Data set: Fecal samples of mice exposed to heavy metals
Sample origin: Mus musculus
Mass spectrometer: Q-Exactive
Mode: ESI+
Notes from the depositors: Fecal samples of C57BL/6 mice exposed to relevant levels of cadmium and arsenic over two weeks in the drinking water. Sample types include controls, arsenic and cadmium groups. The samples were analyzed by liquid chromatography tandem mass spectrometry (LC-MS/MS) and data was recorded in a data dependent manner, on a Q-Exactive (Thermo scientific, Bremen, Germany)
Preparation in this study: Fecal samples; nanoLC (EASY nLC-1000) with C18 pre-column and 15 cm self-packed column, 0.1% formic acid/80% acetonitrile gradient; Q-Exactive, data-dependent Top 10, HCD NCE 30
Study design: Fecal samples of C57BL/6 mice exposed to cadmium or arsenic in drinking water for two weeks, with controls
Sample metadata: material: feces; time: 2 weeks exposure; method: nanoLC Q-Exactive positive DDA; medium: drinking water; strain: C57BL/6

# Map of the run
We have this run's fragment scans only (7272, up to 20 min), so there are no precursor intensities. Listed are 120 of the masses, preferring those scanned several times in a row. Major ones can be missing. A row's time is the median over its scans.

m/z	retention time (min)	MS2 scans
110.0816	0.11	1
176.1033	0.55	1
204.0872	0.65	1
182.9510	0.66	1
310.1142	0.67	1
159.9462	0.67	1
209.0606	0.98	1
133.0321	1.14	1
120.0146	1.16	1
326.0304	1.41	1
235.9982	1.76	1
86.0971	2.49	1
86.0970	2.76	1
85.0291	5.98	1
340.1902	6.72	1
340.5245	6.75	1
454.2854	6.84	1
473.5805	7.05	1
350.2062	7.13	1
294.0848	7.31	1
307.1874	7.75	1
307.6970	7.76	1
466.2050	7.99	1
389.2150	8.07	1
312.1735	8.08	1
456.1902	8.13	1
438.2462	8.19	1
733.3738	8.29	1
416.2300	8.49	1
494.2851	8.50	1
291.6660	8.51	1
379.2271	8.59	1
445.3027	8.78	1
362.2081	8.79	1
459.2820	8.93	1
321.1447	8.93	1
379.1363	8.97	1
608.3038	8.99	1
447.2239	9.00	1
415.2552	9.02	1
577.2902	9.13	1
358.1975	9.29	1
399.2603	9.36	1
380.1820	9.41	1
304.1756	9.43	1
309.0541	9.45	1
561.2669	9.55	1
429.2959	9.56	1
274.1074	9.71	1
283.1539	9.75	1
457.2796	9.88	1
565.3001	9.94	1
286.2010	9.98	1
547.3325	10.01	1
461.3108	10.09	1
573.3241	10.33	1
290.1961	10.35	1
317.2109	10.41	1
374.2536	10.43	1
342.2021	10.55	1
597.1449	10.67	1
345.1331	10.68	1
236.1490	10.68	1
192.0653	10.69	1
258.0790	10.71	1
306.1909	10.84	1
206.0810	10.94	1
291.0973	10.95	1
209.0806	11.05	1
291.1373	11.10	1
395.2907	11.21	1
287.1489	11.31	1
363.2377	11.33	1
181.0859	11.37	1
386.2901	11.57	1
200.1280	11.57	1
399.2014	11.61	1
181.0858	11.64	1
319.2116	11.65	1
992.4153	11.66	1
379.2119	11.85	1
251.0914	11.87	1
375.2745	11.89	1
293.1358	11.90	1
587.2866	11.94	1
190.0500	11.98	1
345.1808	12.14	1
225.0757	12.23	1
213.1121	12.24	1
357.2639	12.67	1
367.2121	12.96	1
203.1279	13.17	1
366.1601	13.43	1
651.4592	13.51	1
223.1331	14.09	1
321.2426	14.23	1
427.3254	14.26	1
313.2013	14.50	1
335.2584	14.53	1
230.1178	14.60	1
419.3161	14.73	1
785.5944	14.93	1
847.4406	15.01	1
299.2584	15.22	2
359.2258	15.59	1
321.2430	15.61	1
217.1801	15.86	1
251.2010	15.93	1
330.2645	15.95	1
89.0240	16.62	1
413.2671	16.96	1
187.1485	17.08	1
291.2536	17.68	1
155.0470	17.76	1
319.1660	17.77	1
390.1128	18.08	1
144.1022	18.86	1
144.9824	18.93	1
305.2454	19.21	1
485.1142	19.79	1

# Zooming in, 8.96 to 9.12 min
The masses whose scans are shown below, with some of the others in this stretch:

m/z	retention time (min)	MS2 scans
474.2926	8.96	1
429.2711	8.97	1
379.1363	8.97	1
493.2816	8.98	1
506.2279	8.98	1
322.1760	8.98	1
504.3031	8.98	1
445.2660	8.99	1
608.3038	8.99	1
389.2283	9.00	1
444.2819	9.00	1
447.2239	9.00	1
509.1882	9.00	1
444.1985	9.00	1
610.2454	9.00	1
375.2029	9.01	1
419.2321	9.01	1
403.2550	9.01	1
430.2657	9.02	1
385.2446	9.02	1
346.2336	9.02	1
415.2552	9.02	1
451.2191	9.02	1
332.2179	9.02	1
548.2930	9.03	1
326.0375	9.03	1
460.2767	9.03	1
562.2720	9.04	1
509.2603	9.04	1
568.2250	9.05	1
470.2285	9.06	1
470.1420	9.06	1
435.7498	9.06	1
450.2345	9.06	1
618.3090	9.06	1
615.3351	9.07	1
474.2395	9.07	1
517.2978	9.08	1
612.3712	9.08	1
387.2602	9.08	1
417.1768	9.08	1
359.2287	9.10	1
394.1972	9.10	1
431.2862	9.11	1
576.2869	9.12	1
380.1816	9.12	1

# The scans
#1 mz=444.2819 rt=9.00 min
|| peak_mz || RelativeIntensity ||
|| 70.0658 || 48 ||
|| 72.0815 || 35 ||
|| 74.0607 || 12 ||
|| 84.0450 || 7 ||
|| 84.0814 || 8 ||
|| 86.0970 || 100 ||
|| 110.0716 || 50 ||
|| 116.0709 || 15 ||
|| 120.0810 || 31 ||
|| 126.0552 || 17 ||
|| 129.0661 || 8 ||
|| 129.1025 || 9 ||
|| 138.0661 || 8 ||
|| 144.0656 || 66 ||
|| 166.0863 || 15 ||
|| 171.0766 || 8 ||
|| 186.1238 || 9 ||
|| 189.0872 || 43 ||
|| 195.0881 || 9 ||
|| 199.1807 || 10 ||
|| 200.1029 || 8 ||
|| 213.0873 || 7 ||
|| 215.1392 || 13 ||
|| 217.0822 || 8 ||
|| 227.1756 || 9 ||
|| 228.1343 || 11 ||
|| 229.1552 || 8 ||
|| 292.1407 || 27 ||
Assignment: Likely formula C20H37N5O6 ([M+H]+, ion C20H38N5O6+). This scan alone may not settle the call.
Assigned peaks: 70.0658 = C4H8N+; 72.0815 = C4H10N+; 74.0607 = C3H8NO+; 84.0450 = C4H6NO+; 84.0814 = C5H10N+; 86.0970 = C5H12N+; 110.0716 = C5H8N3+; 116.0709 = C5H10NO2+; 120.0810 = C8H10N+; 126.0552 = C6H8NO2+; 129.0661 = C5H9N2O2+; 129.1025 = C6H13N2O+; 138.0661 = C6H8N3O+; 144.0656 = C6H10NO3+; 166.0863 = C9H12NO2+; 171.0766 = C7H11N2O3+; 186.1238 = C8H16N3O2+; 189.0872 = C7H13N2O4+; 199.1807 = C11H23N2O+; 200.1029 = C8H14N3O3+; 213.0873 = C9H13N2O4+; 215.1392 = C10H19N2O3+; 217.0822 = C8H13N2O5+; 227.1756 = C12H23N2O2+; 228.1343 = C10H18N3O3+; 229.1552 = C11H21N2O3+

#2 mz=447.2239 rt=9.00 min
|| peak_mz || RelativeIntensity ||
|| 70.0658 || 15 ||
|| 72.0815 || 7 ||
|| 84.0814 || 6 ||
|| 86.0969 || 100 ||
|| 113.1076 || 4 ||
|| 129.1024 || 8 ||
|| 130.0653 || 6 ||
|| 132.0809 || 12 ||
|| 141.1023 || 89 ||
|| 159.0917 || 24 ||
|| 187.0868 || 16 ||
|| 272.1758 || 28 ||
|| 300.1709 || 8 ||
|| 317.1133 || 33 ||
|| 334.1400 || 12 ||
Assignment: Tentatively CCC(C)C(N)C(=O)NC(Cc1c[nH]c2ccccc12)C(=O)NC(CCC(=O)O)C(=O)O or a related isomer (C22H30N4O6, [M+H]+). Class: Polypeptides.
Assigned peaks: 70.0658 = C4H8N+; 72.0815 = C4H10N+; 84.0814 = C5H10N+; 86.0969 = C5H12N+; 113.1076 = C6H13N2+; 129.1024 = C6H13N2O+; 130.0653 = C9H8N+; 132.0809 = C9H10N+; 141.1023 = C7H13N2O+; 159.0917 = C10H11N2+; 187.0868 = C11H11N2O+; 272.1758 = C16H22N3O+ (C6H9NO5 lost); 300.1709 = C17H22N3O2+ (C5H9NO4 lost); 317.1133 = C16H17N2O5+ (C6H14N2O lost); 334.1400 = C16H20N3O5+ (C6H11NO lost)
Ranked candidates for C22H30N4O6 [M+H]+: CCC(C)C(N)C(=O)NC(Cc1c[nH]c2ccccc12)C(=O)NC(CCC(=O)O)C(=O)O 0.29; CC(C)CC(N)C(=O)NC(Cc1c[nH]c2ccccc12)C(=O)NC(CCC(=O)O)C(=O)O 0.05; none of these 0.66

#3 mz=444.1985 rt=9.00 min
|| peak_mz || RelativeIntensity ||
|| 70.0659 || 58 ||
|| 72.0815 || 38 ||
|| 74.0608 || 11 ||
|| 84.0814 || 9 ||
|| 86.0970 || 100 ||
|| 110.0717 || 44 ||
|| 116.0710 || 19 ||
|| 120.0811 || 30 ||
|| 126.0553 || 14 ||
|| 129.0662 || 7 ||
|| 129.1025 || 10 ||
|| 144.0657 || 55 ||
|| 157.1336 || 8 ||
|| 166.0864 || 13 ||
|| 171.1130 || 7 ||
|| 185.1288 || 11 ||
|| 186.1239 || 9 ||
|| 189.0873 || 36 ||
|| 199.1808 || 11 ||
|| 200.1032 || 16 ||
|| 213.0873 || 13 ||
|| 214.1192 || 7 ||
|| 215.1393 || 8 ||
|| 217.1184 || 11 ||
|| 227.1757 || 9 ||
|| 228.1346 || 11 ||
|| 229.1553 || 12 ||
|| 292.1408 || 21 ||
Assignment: Tentative composition C19H30N3O9+. This ion alone may not settle the call.
Assigned peaks: 70.0659 = C4H8N+; 72.0815 = C4H10N+; 74.0608 = C3H8NO+; 84.0814 = C5H10N+; 86.0970 = C5H12N+; 110.0717 = C5H8N3+; 116.0710 = C5H10NO2+; 120.0811 = C8H10N+; 126.0553 = C6H8NO2+; 129.0662 = C5H9N2O2+; 129.1025 = C6H13N2O+; 144.0657 = C6H10NO3+; 157.1336 = C8H17N2O+; 166.0864 = C9H12NO2+; 171.1130 = C8H15N2O2+; 185.1288 = C9H17N2O2+; 186.1239 = C8H16N3O2+; 189.0873 = C7H13N2O4+; 199.1808 = C11H23N2O+; 200.1032 = C8H14N3O3+; 213.0873 = C9H13N2O4+; 214.1192 = C9H16N3O3+; 215.1393 = C10H19N2O3+; 217.1184 = C9H17N2O4+; 227.1757 = C12H23N2O2+; 228.1346 = C10H18N3O3+; 229.1553 = C11H21N2O3+; 292.1408 = C12H22NO7+ (C7H8N2O2 lost)

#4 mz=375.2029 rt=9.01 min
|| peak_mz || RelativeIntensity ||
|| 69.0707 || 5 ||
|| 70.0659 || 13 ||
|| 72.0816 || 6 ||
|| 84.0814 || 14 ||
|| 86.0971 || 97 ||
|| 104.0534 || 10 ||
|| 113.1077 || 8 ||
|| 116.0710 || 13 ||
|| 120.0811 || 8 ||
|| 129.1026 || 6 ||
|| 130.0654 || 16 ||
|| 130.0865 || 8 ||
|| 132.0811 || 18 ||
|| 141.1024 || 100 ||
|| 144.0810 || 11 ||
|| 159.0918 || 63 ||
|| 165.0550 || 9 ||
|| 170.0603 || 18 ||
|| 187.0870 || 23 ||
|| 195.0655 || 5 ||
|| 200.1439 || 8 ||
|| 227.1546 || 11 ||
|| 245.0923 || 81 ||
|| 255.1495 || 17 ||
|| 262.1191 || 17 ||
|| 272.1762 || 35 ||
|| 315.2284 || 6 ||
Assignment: Tentatively CCC(C)C(N)C(=O)NC(Cc1c[nH]c2ccccc12)C(=O)NCC(=O)O or a related isomer (C19H26N4O4, [M+H]+). Class: Polypeptides.
Assigned peaks: 69.0707 = C5H9+; 70.0659 = C4H8N+; 72.0816 = C4H10N+; 84.0814 = C5H10N+; 86.0971 = C5H12N+; 113.1077 = C6H13N2+; 116.0710 = C5H10NO2+; 120.0811 = C8H10N+; 129.1026 = C6H13N2O+; 130.0654 = C9H8N+; 130.0865 = C6H12NO2+; 132.0811 = C9H10N+; 141.1024 = C7H13N2O+; 144.0810 = C10H10N+; 159.0918 = C10H11N2+; 165.0550 = C9H9O3+; 170.0603 = C11H8NO+; 187.0870 = C11H11N2O+ (C8H16N2O3 lost); 195.0655 = C10H11O4+ (C9H16N4 lost); 200.1439 = C14H18N+ (C5H9N3O4 lost); 227.1546 = C15H19N2+ (C4H8N2O4 lost); 245.0923 = C13H13N2O3+ (C6H14N2O lost); 255.1495 = C16H19N2O+ (C3H8N2O3 lost); 262.1191 = C13H16N3O3+ (C6H11NO lost); 272.1762 = C16H22N3O+ (C3H5NO3 lost)

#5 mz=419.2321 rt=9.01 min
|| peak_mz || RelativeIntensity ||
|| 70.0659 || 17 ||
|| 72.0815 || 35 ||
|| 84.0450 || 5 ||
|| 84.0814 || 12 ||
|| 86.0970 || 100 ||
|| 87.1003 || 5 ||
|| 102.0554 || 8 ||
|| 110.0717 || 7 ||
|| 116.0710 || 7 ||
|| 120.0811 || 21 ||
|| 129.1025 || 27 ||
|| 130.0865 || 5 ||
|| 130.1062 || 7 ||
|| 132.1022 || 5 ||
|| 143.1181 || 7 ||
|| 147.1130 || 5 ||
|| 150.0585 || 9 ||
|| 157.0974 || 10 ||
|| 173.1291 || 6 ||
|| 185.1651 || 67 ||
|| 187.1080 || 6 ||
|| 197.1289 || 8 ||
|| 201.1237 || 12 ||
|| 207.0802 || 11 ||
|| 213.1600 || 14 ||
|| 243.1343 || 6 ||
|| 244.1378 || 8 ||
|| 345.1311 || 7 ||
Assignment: Fragments with one fitting formula: 120.0811 C8H10N+, 116.0710 C5H10NO2+, 110.0717 C5H8N3+, 102.0554 C4H8NO2+, 86.0970 C5H12N+, 84.0814 C5H10N+, 84.0450 C4H6NO+, 72.0815 C4H10N+, 70.0659 C4H8N+. Possible markers: 120.0811 (phenylalanine immonium), 86.0970 (leucine or isoleucine immonium), 70.0659 (proline immonium). Formula candidates: C18H35N4O5S+ 0.09.

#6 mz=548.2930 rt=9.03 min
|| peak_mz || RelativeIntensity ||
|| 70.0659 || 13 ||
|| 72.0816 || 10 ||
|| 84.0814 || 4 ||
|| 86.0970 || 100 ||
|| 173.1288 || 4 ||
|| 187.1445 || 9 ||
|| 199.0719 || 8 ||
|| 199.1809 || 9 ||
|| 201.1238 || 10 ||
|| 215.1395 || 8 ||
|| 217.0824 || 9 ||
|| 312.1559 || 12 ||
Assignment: Likely formula C23H41N5O10 ([M+H]+, ion C23H42N5O10+).
Assigned peaks: 70.0659 = C4H8N+; 72.0816 = C4H10N+; 84.0814 = C5H10N+; 86.0970 = C5H12N+; 173.1288 = C8H17N2O2+; 187.1445 = C9H19N2O2+; 199.0719 = C8H11N2O4+; 199.1809 = C11H23N2O+; 201.1238 = C9H17N2O3+; 215.1395 = C10H19N2O3+; 217.0824 = C8H13N2O5+; 312.1559 = C14H22N3O5+

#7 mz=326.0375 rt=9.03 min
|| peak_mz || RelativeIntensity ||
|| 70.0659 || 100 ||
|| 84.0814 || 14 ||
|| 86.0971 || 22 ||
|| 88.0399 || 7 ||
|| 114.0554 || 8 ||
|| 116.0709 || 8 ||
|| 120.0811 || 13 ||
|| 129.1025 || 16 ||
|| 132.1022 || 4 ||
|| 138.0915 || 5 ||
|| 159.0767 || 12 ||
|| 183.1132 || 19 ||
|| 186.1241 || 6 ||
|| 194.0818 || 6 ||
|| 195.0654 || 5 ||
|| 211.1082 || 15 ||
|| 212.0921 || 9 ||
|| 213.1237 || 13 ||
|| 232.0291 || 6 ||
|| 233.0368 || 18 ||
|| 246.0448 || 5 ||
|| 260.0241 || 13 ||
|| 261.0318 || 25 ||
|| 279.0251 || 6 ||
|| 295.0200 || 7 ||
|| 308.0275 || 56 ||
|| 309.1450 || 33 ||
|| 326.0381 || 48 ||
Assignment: Tentatively Urothion, CSc1c(C(O)CO)sc2nc3nc(N)[nH]c(=O)c3nc12 (C11H11N5O3S2, [M+H]+). This scan alone may not settle the call.
Assigned peaks: 70.0659 = C4H8N+; 88.0399 = C3H6NO2+; 114.0554 = C5H8NO2+; 120.0811 = C8H10N+; 138.0915 = C8H12NO+ (C3N4O2S2 lost); 232.0291 = C9H6N5OS+ (C2H6O2S lost); 233.0368 = C9H7N5OS+•; 246.0448 = C10H8N5OS+ (CH4O2S lost); 260.0241 = C10H6N5O2S+; 261.0318 = C10H7N5O2S+•; 308.0275 = C11H10N5O2S2+ (H2O lost); 326.0381 = C11H12N5O3S2+ precursor
Ranked candidates for C11H11N5O3S2 [M+H]+: Urothion, CSc1c(C(O)CO)sc2nc3nc(N)[nH]c(=O)c3nc12 0.69; none of these 0.31

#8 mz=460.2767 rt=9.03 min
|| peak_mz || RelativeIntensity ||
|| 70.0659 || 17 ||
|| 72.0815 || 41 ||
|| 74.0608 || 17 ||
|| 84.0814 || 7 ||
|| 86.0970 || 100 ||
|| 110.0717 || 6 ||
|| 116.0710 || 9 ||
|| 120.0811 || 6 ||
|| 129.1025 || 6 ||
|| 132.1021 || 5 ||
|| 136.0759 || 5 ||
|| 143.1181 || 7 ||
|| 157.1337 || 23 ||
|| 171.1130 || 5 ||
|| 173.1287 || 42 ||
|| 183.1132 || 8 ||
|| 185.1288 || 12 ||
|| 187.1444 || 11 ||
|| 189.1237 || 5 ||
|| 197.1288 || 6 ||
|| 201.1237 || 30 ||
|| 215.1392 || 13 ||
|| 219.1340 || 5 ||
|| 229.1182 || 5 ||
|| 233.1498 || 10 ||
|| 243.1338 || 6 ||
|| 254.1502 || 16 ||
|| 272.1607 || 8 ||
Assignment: Likely formula C20H37N5O7 ([M+H]+, ion C20H38N5O7+).
Assigned peaks: 70.0659 = C4H8N+; 72.0815 = C4H10N+; 74.0608 = C3H8NO+; 84.0814 = C5H10N+; 86.0970 = C5H12N+; 110.0717 = C5H8N3+; 116.0710 = C5H10NO2+; 120.0811 = C8H10N+; 129.1025 = C6H13N2O+; 132.1021 = C6H14NO2+; 136.0759 = C8H10NO+; 143.1181 = C7H15N2O+; 157.1337 = C8H17N2O+; 171.1130 = C8H15N2O2+; 173.1287 = C8H17N2O2+; 183.1132 = C9H15N2O2+; 185.1288 = C9H17N2O2+; 187.1444 = C9H19N2O2+; 189.1237 = C8H17N2O3+; 197.1288 = C10H17N2O2+; 201.1237 = C9H17N2O3+; 215.1392 = C10H19N2O3+; 219.1340 = C9H19N2O4+; 233.1498 = C10H21N2O4+; 254.1502 = C12H20N3O3+; 272.1607 = C12H22N3O4+ (C8H16N2O3 lost)

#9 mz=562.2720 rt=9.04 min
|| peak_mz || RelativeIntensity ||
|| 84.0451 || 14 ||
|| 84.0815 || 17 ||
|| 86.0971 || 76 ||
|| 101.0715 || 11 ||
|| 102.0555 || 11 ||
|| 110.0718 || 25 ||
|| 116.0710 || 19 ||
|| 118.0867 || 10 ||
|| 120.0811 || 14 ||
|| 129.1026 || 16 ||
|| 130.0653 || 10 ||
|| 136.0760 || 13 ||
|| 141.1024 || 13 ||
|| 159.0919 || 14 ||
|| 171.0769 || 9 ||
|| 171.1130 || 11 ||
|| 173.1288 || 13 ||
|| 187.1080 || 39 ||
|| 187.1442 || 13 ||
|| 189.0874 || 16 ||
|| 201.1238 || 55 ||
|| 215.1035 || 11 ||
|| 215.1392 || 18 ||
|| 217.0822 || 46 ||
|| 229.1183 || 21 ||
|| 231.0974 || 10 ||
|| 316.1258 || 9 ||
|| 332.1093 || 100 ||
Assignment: Likely formula C23H39N5O11 ([M+H]+, ion C23H40N5O11+).
Assigned peaks: 84.0451 = C4H6NO+; 84.0815 = C5H10N+; 86.0971 = C5H12N+; 101.0715 = C4H9N2O+; 102.0555 = C4H8NO2+; 110.0718 = C5H8N3+; 116.0710 = C5H10NO2+; 118.0867 = C5H12NO2+; 120.0811 = C8H10N+; 129.1026 = C6H13N2O+; 130.0653 = C9H8N+; 136.0760 = C8H10NO+; 141.1024 = C7H13N2O+; 159.0919 = C10H11N2+; 171.0769 = C7H11N2O3+; 171.1130 = C8H15N2O2+; 173.1288 = C8H17N2O2+; 187.1080 = C8H15N2O3+; 187.1442 = C9H19N2O2+; 189.0874 = C7H13N2O4+; 201.1238 = C9H17N2O3+; 215.1035 = C9H15N2O4+; 215.1392 = C10H19N2O3+; 217.0822 = C8H13N2O5+; 229.1183 = C10H17N2O4+; 332.1093 = C12H18N3O8+

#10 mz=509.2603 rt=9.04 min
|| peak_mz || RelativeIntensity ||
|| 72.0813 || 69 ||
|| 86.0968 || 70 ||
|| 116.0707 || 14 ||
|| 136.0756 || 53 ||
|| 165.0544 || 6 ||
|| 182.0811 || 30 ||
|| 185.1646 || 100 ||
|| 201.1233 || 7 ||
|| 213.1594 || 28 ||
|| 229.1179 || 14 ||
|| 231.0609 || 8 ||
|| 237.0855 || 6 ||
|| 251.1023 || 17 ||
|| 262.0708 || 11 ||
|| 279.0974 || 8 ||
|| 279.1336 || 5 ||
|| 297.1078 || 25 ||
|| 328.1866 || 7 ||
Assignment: Likely formula C24H36N4O8 ([M+H]+, ion C24H37N4O8+). Class: Polypeptides.
Assigned peaks: 72.0813 = C4H10N+; 86.0968 = C5H12N+; 116.0707 = C5H10NO2+; 136.0756 = C8H10NO+; 165.0544 = C9H9O3+; 182.0811 = C9H12NO3+; 201.1233 = C9H17N2O3+; 231.0609 = C8H11N2O6+; 279.0974 = C13H15N2O5+; 279.1336 = C14H19N2O4+; 328.1866 = C15H26N3O5+ (C9H11NO3 lost)

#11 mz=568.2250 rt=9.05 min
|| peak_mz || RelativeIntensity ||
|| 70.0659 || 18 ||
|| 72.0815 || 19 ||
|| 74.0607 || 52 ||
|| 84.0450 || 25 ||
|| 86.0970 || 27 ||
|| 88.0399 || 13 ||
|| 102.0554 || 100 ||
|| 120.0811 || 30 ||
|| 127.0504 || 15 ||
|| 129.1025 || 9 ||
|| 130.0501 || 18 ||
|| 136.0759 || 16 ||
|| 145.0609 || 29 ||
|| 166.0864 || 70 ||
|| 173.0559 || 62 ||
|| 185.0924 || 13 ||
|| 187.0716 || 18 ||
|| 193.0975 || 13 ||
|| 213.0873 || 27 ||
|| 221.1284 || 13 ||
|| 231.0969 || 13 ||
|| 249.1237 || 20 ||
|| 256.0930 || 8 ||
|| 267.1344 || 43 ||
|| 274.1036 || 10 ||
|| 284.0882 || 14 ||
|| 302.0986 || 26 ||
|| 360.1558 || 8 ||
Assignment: Likely formula C24H33N5O11 ([M+H]+, ion C24H34N5O11+). Class: Polypeptides.
Assigned peaks: 70.0659 = C4H8N+; 72.0815 = C4H10N+; 74.0607 = C3H8NO+; 84.0450 = C4H6NO+; 86.0970 = C5H12N+; 88.0399 = C3H6NO2+; 102.0554 = C4H8NO2+; 120.0811 = C8H10N+; 127.0504 = C5H7N2O2+; 129.1025 = C6H13N2O+; 130.0501 = C5H8NO3+; 136.0759 = C8H10NO+; 145.0609 = C5H9N2O3+; 166.0864 = C9H12NO2+; 173.0559 = C6H9N2O4+; 185.0924 = C8H13N2O3+; 187.0716 = C7H11N2O4+; 193.0975 = C10H13N2O2+; 213.0873 = C9H13N2O4+; 221.1284 = C12H17N2O2+; 231.0969 = C7H13N5O4+•; 249.1237 = C13H17N2O3+; 256.0930 = C10H14N3O5+; 267.1344 = C13H19N2O4+; 274.1036 = C10H16N3O6+; 284.0882 = C11H14N3O6+; 360.1558 = C18H22N3O5+
Ranked candidates for C24H33N5O11 [M+H]+: CC(O)C(NC(=O)C(CCC(=O)O)NC(=O)CNC(=O)C(N)CC(=O)O)C(=O)NC(Cc1ccccc1)C(=O)O (in silico) 0.14; none of these 0.86

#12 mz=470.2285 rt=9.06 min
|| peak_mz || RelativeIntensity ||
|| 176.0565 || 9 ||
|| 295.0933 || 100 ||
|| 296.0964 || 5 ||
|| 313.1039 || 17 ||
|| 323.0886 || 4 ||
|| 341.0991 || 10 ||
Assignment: Likely formula C25H31N3O6 ([M+H]+, ion C25H32N3O6+). This scan alone may not settle the call.
Assigned peaks: 176.0565 = C6H10NO5+; 295.0933 = C13H15N2O6+ (C12H17N lost)
Ranked candidates for C25H31N3O6 [M+H]+: NCCCCN(CCCNC(=O)C=Cc1ccc(O)c(O)c1)C(=O)C=Cc1ccc(O)c(O)c1 0.09; NCCCCNCCCN(C(=O)C=Cc1ccc(O)c(O)c1)C(=O)C=Cc1ccc(O)c(O)c1 0.03; NCCCN(CCCCNC(=O)C=Cc1ccc(O)c(O)c1)C(=O)C=Cc1ccc(O)c(O)c1 0.03; none of these 0.85

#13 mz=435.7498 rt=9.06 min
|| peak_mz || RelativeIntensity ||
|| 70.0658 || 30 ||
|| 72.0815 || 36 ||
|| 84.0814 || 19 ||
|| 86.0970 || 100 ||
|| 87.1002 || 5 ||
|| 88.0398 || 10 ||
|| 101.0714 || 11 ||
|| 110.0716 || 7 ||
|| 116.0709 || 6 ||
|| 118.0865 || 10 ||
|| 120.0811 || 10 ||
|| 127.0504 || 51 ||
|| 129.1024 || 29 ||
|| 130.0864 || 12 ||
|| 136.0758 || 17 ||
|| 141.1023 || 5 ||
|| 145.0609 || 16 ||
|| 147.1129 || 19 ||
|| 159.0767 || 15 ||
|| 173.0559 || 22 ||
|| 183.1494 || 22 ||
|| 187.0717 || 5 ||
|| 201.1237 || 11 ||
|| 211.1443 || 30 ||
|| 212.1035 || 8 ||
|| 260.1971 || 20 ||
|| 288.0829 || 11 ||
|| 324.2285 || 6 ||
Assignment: Fragments with one fitting formula: 173.0559 C6H9N2O4+, 159.0767 C6H11N2O3+, 147.1129 C6H15N2O2+, 145.0609 C5H9N2O3+, 127.0504 C5H7N2O2+, 120.0811 C8H10N+, 118.0865 C5H12NO2+, 116.0709 C5H10NO2+, 110.0716 C5H8N3+, 101.0714 C4H9N2O+, 88.0398 C3H6NO2+, 86.0970 C5H12N+, 84.0814 C5H10N+, 72.0815 C4H10N+, 70.0658 C4H8N+. Possible markers: 86.0970 (leucine or isoleucine immonium), 84.0814 (lysine or pipecolate immonium), 70.0658 (proline immonium).

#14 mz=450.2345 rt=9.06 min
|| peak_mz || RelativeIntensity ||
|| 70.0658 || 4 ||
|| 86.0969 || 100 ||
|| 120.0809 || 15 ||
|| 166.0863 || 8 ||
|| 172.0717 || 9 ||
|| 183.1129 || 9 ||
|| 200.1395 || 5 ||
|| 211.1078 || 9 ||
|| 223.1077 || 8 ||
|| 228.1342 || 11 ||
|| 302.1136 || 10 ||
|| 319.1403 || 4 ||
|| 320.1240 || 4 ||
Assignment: Likely formula C21H31N5O6 ([M+H]+, ion C21H32N5O6+). Class: Polypeptides.
Assigned peaks: 70.0658 = C4H8N+; 86.0969 = C5H12N+; 120.0809 = C8H10N+; 166.0863 = C9H12NO2+; 172.0717 = C6H10N3O3+; 183.1129 = C9H15N2O2+; 200.1395 = C9H18N3O2+; 211.1078 = C10H15N2O3+; 223.1077 = C11H15N2O3+; 228.1342 = C10H18N3O3+; 302.1136 = C15H16N3O4+ (C6H16N2O2 lost); 319.1403 = C15H19N4O4+ (C6H13NO2 lost); 320.1240 = C15H18N3O5+ (C6H14N2O lost)
Ranked candidates for C21H31N5O6 [M+H]+: CCC(C)C(N)C(=O)NC(CC(N)=O)C(=O)NCC(=O)NC(Cc1ccccc1)C(=O)O (in silico) 0.17; none of these 0.83

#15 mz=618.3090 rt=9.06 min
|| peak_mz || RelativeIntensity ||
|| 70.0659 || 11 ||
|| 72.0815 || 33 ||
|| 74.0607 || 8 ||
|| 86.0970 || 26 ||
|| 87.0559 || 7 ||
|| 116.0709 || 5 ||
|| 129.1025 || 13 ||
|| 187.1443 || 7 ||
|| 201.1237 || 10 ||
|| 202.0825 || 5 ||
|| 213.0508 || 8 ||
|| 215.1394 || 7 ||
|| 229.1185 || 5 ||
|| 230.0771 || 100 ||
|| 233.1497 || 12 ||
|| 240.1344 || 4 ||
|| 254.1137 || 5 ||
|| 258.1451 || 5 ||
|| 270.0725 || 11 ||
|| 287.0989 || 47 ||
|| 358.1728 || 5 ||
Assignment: Fragments with one fitting formula: 116.0709 C5H10NO2+, 87.0559 C3H7N2O+, 86.0970 C5H12N+, 74.0607 C3H8NO+, 72.0815 C4H10N+, 70.0659 C4H8N+.

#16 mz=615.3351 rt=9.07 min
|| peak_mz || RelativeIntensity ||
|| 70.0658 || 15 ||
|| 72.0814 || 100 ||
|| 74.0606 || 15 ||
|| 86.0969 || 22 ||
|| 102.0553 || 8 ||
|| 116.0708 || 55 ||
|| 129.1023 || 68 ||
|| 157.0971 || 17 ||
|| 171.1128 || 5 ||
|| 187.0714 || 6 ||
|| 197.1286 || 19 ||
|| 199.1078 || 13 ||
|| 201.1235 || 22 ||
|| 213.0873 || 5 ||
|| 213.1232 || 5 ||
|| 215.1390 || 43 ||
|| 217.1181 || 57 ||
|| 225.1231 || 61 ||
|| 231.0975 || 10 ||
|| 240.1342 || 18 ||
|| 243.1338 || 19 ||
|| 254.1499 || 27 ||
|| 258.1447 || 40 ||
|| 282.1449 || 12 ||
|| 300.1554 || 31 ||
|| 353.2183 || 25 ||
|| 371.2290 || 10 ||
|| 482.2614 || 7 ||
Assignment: Likely formula C27H46N6O10 ([M+H]+, ion C27H47N6O10+).
Assigned peaks: 70.0658 = C4H8N+; 72.0814 = C4H10N+; 74.0606 = C3H8NO+; 86.0969 = C5H12N+; 102.0553 = C4H8NO2+; 116.0708 = C5H10NO2+; 129.1023 = C6H13N2O+; 157.0971 = C7H13N2O2+; 171.1128 = C8H15N2O2+; 187.0714 = C7H11N2O4+; 197.1286 = C10H17N2O2+; 199.1078 = C9H15N2O3+; 201.1235 = C9H17N2O3+; 213.0873 = C9H13N2O4+; 215.1390 = C10H19N2O3+; 482.2614 = C22H36N5O7+ (C5H11NO3 lost)

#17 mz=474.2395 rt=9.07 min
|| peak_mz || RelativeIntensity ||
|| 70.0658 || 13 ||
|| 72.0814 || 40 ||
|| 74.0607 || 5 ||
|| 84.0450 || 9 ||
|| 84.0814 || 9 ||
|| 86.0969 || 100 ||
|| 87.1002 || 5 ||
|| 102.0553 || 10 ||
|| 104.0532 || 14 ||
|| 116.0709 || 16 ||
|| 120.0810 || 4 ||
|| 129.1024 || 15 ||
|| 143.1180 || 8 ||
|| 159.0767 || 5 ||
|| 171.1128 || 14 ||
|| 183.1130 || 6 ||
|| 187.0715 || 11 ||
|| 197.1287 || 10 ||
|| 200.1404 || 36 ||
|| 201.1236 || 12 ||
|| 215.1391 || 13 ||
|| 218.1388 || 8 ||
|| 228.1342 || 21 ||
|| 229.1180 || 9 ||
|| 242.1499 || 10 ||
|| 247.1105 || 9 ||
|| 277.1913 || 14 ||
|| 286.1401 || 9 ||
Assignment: Fragments with one fitting formula: 159.0767 C6H11N2O3+, 116.0709 C5H10NO2+, 102.0553 C4H8NO2+, 86.0969 C5H12N+, 84.0814 C5H10N+, 84.0450 C4H6NO+, 72.0814 C4H10N+, 70.0658 C4H8N+. Possible markers: 86.0969 (leucine or isoleucine immonium). Formula candidates: C28H32N3O4+ 0.17.

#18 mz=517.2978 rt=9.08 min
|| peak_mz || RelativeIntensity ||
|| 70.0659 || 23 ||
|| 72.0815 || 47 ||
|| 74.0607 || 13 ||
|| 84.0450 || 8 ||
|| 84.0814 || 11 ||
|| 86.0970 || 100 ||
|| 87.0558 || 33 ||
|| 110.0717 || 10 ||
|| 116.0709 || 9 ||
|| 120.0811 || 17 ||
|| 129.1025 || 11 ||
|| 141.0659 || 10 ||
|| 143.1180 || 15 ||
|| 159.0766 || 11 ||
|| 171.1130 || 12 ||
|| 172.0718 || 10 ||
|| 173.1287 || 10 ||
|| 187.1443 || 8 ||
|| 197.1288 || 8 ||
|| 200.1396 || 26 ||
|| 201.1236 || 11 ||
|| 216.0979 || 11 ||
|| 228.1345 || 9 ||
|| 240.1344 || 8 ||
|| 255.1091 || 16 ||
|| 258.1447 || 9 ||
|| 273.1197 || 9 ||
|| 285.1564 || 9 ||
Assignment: Fragments with one fitting formula: 172.0718 C6H10N3O3+, 159.0766 C6H11N2O3+, 141.0659 C6H9N2O2+, 120.0811 C8H10N+, 116.0709 C5H10NO2+, 110.0717 C5H8N3+, 87.0558 C3H7N2O+, 86.0970 C5H12N+, 84.0814 C5H10N+, 84.0450 C4H6NO+, 74.0607 C3H8NO+, 72.0815 C4H10N+, 70.0659 C4H8N+. Possible markers: 120.0811 (phenylalanine immonium), 86.0970 (leucine or isoleucine immonium), 70.0659 (proline immonium).

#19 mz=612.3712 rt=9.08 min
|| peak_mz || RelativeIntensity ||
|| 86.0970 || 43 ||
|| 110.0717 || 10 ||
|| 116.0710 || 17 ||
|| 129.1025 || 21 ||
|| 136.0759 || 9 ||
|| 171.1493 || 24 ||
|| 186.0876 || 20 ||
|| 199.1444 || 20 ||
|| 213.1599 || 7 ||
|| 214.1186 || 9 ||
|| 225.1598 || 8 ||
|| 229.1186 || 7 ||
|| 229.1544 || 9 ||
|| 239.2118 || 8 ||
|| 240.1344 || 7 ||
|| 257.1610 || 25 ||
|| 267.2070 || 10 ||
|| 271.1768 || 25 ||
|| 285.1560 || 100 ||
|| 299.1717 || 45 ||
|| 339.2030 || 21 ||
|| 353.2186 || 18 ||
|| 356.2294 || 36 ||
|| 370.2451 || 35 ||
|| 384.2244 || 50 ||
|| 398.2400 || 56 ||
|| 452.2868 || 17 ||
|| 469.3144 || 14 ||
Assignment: Fragments with one fitting formula: 116.0710 C5H10NO2+, 110.0717 C5H8N3+, 86.0970 C5H12N+. Possible markers: 86.0970 (leucine or isoleucine immonium).

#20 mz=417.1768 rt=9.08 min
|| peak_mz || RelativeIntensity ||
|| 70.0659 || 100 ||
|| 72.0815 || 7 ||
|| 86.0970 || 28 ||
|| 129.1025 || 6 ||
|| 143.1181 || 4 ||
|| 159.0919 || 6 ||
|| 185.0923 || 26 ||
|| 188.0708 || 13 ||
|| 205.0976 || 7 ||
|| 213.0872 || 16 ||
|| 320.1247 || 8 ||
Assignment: [M+H]+ of C20H24N4O6; probably O=C(O)CC(NC(=O)C1CCCN1)C(=O)NC(Cc1c[nH]c2ccccc12)C(=O)O or a near isomer. Class: Carboxylic acids and derivatives.
Assigned peaks: 70.0659 = C4H8N+; 72.0815 = C4H10N+; 86.0970 = C5H12N+; 129.1025 = C6H13N2O+; 143.1181 = C7H15N2O+; 159.0919 = C10H11N2+; 185.0923 = C8H13N2O3+; 188.0708 = C11H10NO2+; 205.0976 = C11H13N2O2+; 213.0872 = C9H13N2O4+; 320.1247 = C15H18N3O5+ (C5H7NO lost)

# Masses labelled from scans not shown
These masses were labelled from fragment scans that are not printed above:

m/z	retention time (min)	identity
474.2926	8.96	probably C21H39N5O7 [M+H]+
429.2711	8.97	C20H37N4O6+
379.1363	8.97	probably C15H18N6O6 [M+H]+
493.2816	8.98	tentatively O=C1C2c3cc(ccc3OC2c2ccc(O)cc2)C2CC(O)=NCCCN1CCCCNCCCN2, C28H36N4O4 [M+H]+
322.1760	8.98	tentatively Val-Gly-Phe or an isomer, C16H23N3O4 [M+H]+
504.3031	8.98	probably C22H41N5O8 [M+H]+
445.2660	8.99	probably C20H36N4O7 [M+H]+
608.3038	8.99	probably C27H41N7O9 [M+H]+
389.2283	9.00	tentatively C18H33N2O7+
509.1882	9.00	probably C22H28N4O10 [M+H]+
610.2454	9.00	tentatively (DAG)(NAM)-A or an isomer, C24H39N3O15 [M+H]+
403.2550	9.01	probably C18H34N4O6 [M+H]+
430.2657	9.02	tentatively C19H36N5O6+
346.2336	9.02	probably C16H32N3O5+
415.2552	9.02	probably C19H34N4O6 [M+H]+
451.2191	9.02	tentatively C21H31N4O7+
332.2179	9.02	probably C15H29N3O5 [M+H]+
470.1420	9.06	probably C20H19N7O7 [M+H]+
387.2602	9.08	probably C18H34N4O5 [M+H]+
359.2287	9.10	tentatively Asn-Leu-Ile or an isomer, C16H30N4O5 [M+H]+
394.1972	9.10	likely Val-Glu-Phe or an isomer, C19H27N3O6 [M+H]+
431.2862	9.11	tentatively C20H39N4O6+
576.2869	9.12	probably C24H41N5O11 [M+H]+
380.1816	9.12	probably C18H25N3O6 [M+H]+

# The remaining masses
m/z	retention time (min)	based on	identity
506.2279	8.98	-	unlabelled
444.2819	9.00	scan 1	probably C20H37N5O6 [M+H]+
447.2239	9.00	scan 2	tentatively CCC(C)C(N)C(=O)NC(Cc1c[nH]c2ccccc12)C(=O)NC(CCC(=O)O)C(=O)O or an isomer, C22H30N4O6 [M+H]+
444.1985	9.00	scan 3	tentatively C19H30N3O9+
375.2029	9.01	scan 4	tentatively CCC(C)C(N)C(=O)NC(Cc1c[nH]c2ccccc12)C(=O)NCC(=O)O or an isomer, C19H26N4O4 [M+H]+
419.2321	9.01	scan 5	unlabelled
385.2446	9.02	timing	probably [M+H-H2O]+ of the molecule that gives 403.2550 (C18H34N4O6)
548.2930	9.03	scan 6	probably C23H41N5O10 [M+H]+
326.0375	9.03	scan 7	tentatively Urothion, C11H11N5O3S2 [M+H]+
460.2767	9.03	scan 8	probably C20H37N5O7 [M+H]+
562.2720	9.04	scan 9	probably C23H39N5O11 [M+H]+
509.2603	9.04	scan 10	probably C24H36N4O8 [M+H]+
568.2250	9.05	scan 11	probably C24H33N5O11 [M+H]+
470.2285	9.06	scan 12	probably C25H31N3O6 [M+H]+
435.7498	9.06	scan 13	unlabelled
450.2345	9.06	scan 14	probably C21H31N5O6 [M+H]+
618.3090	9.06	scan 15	unlabelled
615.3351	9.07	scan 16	probably C27H46N6O10 [M+H]+
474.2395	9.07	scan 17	unlabelled
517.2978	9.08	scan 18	unlabelled
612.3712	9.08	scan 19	unlabelled
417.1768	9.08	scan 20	likely O=C(O)CC(NC(=O)C1CCCN1)C(=O)NC(Cc1c[nH]c2ccccc12)C(=O)O or an isomer, C20H24N4O6 [M+H]+

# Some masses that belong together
- At 9.01 min, 2 masses probably come from one molecule, C18H34N4O6: 403.2550 [M+H]+ and 385.2446 [M+H-H2O]+.